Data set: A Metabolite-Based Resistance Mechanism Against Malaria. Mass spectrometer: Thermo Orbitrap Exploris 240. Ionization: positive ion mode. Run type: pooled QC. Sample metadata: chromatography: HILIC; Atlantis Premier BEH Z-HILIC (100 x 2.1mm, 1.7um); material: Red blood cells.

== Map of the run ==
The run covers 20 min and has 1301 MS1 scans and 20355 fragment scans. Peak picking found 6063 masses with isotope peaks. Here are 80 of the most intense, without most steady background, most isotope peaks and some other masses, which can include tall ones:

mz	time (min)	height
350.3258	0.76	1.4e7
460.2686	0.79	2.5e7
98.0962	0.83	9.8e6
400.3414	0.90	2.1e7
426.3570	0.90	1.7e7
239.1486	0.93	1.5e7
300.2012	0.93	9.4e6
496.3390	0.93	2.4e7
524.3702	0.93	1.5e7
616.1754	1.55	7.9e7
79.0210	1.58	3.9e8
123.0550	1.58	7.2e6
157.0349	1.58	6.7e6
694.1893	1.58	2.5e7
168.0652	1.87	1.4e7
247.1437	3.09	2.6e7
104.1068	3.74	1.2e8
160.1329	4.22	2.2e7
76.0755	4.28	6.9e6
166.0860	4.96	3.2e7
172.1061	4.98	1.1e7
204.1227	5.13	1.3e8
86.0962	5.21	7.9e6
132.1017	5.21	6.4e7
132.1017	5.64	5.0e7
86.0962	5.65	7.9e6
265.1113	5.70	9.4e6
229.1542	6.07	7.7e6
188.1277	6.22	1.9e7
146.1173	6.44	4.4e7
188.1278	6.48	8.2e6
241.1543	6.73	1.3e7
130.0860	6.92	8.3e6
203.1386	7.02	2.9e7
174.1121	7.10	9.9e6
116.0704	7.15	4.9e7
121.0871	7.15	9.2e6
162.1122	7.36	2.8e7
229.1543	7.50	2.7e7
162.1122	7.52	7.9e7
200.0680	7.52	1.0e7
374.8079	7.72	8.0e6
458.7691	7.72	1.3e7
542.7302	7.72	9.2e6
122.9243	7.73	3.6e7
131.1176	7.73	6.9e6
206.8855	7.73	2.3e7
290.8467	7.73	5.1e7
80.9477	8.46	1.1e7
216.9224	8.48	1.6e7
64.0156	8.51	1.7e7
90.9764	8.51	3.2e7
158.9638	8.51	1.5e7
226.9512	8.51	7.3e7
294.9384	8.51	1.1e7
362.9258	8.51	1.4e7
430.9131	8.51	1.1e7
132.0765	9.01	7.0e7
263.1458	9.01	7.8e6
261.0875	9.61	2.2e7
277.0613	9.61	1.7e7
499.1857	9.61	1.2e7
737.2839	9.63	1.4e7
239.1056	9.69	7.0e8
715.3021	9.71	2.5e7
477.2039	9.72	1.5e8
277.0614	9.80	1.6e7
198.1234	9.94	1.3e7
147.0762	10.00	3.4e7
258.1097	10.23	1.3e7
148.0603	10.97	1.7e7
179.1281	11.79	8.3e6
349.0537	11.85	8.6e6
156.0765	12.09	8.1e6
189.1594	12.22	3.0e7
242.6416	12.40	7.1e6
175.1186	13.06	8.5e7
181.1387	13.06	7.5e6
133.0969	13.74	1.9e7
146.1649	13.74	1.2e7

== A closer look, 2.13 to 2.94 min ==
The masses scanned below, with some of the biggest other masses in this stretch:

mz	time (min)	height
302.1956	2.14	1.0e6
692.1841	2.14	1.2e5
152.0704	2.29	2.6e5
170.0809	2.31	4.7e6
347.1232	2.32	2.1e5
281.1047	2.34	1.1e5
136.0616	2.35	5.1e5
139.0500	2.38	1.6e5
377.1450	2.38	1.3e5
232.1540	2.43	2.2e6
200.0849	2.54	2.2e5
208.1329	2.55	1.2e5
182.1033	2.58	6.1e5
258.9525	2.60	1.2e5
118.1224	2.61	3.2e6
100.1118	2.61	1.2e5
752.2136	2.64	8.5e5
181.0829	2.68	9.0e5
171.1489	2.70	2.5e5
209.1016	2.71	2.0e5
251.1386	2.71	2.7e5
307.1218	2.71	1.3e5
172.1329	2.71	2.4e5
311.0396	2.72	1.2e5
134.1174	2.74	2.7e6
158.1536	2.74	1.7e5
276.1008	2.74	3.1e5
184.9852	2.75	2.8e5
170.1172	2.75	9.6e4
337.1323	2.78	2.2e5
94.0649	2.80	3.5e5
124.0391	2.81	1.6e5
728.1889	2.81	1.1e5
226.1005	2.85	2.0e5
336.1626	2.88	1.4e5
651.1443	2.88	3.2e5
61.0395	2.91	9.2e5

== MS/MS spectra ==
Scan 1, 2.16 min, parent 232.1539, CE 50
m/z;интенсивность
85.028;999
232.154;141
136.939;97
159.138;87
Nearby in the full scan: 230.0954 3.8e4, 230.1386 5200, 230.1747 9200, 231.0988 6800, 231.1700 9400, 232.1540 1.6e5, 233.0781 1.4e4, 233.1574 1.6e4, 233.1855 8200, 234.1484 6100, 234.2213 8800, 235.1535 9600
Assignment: Composition C11H22NO4+; not identified further.
Peak formulas, by exact mass:
- 85.028: C4H5O2+ (loss of C7H17NO2)
- 159.138: C9H19O2+ (loss of C2H3NO2)
- 232.154: precursor

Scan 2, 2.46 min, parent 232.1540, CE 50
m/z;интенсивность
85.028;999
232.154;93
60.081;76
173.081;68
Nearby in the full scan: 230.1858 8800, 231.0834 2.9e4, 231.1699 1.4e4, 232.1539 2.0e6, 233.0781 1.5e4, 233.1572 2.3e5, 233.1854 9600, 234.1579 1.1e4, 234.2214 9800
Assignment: Composition C11H22NO4+; not identified further. Class: Fatty Acyls.
Peak formulas, by exact mass:
- 60.081: C3H10N+ (loss of C8H12O4)
- 85.028: C4H5O2+ (loss of C7H17NO2)
- 173.081: C8H13O4+ (loss of C3H9N)
- 232.154: precursor

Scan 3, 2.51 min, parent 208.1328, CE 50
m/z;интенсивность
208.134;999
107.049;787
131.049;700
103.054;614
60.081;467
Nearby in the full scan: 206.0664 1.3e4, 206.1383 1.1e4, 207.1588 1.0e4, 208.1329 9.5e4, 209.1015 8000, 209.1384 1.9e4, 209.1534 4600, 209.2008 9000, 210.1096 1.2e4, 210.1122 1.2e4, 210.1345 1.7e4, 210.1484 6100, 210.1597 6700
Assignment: Composition C12H18NO2+; not identified further.
Peak formulas, by exact mass:
- 60.081: C3H10N+ (loss of C9H8O2)
- 103.054: C8H7+ (loss of C4H11NO2)
- 107.049: C7H7O+ (loss of C5H11NO)
- 131.049: C9H7O+
- 208.134: precursor

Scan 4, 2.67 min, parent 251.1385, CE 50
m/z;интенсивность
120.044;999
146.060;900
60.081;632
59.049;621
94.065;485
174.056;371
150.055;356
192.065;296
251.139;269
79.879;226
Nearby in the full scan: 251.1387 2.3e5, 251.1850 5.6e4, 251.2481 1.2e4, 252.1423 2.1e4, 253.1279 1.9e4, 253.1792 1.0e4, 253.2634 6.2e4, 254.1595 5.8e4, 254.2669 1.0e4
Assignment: Composition C13H19N2O3+; not identified further.
Peak formulas, by exact mass:
- 59.049: C3H7O+ (loss of C10H12N2O2)
- 60.081: C3H10N+ (loss of C10H9NO3)
- 94.065: C6H8N+ (loss of C7H11NO3)
- 120.044: C7H6NO+ (loss of C6H13NO2)
- 146.060: C9H8NO+ (loss of C4H11NO2)
- 150.055: C8H8NO2+ (loss of C5H11NO)
- 192.065: C10H10NO3+ (loss of C3H9N)
- 251.139: precursor

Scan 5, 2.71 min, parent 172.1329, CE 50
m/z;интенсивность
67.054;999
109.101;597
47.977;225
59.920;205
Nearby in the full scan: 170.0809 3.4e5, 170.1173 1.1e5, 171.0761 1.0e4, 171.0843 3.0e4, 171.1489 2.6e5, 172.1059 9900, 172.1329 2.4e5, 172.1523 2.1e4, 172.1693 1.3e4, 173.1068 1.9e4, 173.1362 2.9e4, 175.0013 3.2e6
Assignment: Composition C9H18NO2+; not identified further.
Peak formulas, by exact mass:
- 67.054: C5H7+ (loss of C4H11NO2)
- 109.101: C8H13+ (loss of CH5NO2)

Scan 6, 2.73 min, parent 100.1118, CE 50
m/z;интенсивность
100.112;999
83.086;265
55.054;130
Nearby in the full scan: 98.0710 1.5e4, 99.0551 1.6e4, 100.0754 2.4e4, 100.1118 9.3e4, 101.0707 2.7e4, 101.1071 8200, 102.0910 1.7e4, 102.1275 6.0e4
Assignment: Composition C6H14N+; not identified further.
Peak formulas, by exact mass:
- 55.054: C4H7+ (loss of C2H7N)
- 83.086: C6H11+ (loss of NH3)
- 100.112: precursor

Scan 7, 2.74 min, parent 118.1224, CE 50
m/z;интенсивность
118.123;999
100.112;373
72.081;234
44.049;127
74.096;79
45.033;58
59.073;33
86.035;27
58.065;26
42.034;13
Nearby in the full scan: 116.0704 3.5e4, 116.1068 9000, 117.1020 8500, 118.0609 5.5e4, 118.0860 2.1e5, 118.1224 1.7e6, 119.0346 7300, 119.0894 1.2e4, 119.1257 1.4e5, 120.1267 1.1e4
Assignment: [M+H]+ of N,N-Diethylethanolamine (C6H15NO); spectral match. N(CC)(CC)CCO. (Organonitrogen compounds).
Peak formulas, by exact mass:
- 44.049: C2H6N+ (loss of C4H10O)
- 45.033: C2H5O+ (loss of C4H11N)
- 72.081: C4H10N+ (loss of C2H6O)
- 74.096: C4H12N+ (loss of C2H4O)
- 100.112: C6H14N+ (loss of H2O)
- 118.123: precursor

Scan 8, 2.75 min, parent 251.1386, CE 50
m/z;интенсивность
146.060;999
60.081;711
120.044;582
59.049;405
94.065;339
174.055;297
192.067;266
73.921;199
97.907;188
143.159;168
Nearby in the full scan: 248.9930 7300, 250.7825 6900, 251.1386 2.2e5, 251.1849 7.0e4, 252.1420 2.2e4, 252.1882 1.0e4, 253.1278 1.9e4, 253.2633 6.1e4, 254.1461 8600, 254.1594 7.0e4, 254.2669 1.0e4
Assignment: Composition C13H19N2O3+; not identified further.
Peak formulas, by exact mass:
- 59.049: C3H7O+ (loss of C10H12N2O2)
- 60.081: C3H10N+ (loss of C10H9NO3)
- 94.065: C6H8N+ (loss of C7H11NO3)
- 120.044: C7H6NO+ (loss of C6H13NO2)
- 146.060: C9H8NO+ (loss of C4H11NO2)
- 174.055: C10H8NO2+

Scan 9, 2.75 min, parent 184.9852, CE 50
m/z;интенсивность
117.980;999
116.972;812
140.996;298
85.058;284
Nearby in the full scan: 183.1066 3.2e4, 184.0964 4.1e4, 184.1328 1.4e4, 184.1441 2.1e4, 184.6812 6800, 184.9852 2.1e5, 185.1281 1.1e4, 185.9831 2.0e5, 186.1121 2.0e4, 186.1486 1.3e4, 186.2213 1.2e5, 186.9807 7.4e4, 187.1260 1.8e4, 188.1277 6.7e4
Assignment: Likely inorganic or metal-containing ion.

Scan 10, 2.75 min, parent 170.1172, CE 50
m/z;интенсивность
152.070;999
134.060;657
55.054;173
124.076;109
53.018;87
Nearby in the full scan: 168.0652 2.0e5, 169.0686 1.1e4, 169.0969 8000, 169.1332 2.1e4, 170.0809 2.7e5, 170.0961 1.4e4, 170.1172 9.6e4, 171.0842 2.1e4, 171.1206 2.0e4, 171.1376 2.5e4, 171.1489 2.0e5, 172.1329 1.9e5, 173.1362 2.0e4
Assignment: Composition C9H16NO2+; not identified further. A better scan would help confirm this. Some main peaks are unassigned, so the spectrum may be mixed. The spectrum may be mixed.

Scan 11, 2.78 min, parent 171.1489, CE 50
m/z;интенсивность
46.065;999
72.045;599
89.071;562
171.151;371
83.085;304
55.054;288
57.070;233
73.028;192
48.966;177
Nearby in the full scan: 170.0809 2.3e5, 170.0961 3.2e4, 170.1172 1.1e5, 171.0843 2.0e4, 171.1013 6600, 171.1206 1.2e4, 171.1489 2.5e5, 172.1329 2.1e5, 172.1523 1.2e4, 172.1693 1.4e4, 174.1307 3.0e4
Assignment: C9H18N2O, seen as [M+H]+; assigned to 3-Cyclohexyl-1,1-dimethylurea, CN(C)C(=O)NC1CCCCC1. Class: Organic carbonic acids and derivatives.
Peak formulas, by exact mass:
- 46.065: C2H8N+ (loss of C7H11NO)
- 55.054: C4H7+ (loss of C5H12N2O)
- 57.070: C4H9+ (loss of C5H10N2O)
- 72.045: C3H6NO+ (loss of C6H13N)
- 83.085: C6H11+ (*C1CCCCC1)
- 89.071: C3H9N2O+ (loss of C6H10)
- 171.151: precursor
Candidates for C9H18N2O [M+H]+, with the chance of each:
- 3-Cyclohexyl-1,1-dimethylurea, CN(C)C(=O)NC1CCCCC1, p=91%
- not listed, p=9%

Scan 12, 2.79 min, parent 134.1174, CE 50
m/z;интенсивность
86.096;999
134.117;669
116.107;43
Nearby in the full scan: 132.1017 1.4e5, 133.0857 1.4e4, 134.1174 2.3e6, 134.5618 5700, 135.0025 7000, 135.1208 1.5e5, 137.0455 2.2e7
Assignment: Composition C6H16NO2+; not identified further. Class: Organonitrogen compounds.
Peak formulas, by exact mass:
- 86.096: C5H12N+ (loss of CH4O2)
- 116.107: C6H14NO+ (loss of H2O)
- 134.117: precursor

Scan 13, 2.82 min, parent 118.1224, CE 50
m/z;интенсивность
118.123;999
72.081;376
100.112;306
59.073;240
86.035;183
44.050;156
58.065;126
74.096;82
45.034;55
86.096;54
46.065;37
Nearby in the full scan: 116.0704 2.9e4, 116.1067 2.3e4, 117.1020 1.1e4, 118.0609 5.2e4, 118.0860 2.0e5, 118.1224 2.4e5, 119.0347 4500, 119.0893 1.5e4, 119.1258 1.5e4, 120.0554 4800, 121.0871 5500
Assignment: C6H15NO, [M+H]+: N,N-Diethylethanolamine or an isomer (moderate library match). CCN(CC)CCO. Class: Organonitrogen compounds.
Peak formulas, by exact mass:
- 44.050: C2H6N+ (loss of C4H10O)
- 45.034: C2H5O+ (loss of C4H11N)
- 46.065: C2H8N+ (loss of C4H8O)
- 58.065: C3H8N+ (loss of C3H8O)
- 72.081: C4H10N+ (loss of C2H6O)
- 74.096: C4H12N+ (loss of C2H4O)
- 100.112: C6H14N+ (loss of H2O)
- 118.123: precursor

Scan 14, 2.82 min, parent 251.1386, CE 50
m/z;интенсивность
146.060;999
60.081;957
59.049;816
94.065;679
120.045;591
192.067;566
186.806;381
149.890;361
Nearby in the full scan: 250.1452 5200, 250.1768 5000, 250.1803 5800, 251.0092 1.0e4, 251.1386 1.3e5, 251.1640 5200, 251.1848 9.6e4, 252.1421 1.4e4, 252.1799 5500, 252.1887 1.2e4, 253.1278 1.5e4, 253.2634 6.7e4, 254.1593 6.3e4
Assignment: Composition C13H19N2O3+; not identified further.
Peak formulas, by exact mass:
- 59.049: C3H7O+ (loss of C10H12N2O2)
- 60.081: C3H10N+ (loss of C10H9NO3)
- 94.065: C6H8N+ (loss of C7H11NO3)
- 120.045: C7H6NO+ (loss of C6H13NO2)
- 146.060: C9H8NO+ (loss of C4H11NO2)

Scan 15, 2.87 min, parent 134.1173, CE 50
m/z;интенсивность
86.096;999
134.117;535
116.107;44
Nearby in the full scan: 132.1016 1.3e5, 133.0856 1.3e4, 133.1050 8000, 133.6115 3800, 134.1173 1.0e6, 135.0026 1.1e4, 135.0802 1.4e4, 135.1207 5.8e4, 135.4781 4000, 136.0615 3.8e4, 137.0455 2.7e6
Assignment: Composition C6H16NO2+; not identified further. Class: Organonitrogen compounds.
Peak formulas, by exact mass:
- 86.096: C5H12N+ (loss of CH4O2)
- 116.107: C6H14NO+ (loss of H2O)
- 134.117: precursor

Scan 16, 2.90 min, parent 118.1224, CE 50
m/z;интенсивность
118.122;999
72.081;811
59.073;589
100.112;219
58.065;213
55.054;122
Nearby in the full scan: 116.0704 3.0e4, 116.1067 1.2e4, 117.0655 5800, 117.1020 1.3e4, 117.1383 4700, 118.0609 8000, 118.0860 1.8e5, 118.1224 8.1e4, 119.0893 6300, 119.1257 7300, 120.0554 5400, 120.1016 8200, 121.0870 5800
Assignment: Composition C6H16NO+; not identified further. Class: Organonitrogen compounds.
Peak formulas, by exact mass:
- 55.054: C4H7+
- 58.065: C3H8N+ (loss of C3H8O)
- 72.081: C4H10N+ (loss of C2H6O)
- 100.112: C6H14N+ (loss of H2O)
- 118.122: precursor
Candidates for C6H16NO [M]+, with the chance of each:
- 2-methylcholine, CC(O)C[N+](C)(C)C, p=10%
- not listed, p=90%

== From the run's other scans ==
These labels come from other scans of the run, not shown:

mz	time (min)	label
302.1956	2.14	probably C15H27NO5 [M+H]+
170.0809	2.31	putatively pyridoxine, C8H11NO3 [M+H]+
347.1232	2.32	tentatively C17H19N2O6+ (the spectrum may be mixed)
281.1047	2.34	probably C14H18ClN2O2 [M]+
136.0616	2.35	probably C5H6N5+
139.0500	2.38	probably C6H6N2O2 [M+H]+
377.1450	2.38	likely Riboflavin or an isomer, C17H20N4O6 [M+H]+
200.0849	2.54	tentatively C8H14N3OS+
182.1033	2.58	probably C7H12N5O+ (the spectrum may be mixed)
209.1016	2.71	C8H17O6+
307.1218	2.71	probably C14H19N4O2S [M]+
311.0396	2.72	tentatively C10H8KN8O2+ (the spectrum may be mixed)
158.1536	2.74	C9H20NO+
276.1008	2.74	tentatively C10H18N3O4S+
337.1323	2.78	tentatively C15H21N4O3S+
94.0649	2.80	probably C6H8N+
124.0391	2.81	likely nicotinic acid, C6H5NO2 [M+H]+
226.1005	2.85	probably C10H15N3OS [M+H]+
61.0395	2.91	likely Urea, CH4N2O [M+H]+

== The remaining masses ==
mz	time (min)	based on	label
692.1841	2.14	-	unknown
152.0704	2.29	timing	probably [M+H-H2O]+ of the molecule that gives 170.0809 (putatively pyridoxine)
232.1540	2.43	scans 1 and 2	C11H22NO4+
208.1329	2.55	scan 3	C12H18NO2+
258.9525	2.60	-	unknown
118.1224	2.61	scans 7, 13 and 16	putatively N,N-Diethylethanolamine, C6H15NO [M+H]+, usually a lab contaminant
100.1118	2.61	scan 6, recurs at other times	C6H14N+ (perhaps background, or a peak's tail)
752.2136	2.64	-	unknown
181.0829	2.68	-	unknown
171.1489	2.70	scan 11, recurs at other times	3-Cyclohexyl-1,1-dimethylurea, C9H18N2O [M+H]+ (perhaps background, or a peak's tail)
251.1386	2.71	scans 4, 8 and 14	C13H19N2O3+
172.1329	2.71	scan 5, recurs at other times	C9H18NO2+ (perhaps background, or a peak's tail)
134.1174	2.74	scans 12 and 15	C6H16NO2+
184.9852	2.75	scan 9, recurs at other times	probably an inorganic or metal-containing ion (perhaps background, or a peak's tail)
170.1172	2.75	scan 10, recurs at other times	probably C9H16NO2+ (the spectrum may be mixed) (perhaps background, or a peak's tail)
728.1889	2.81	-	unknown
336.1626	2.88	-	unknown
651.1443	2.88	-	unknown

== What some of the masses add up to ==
- At 2.31 min, 2 masses probably come from one molecule, putatively pyridoxine (C8H11NO3): 170.0809 [M+H]+ and 152.0704 [M+H-H2O]+.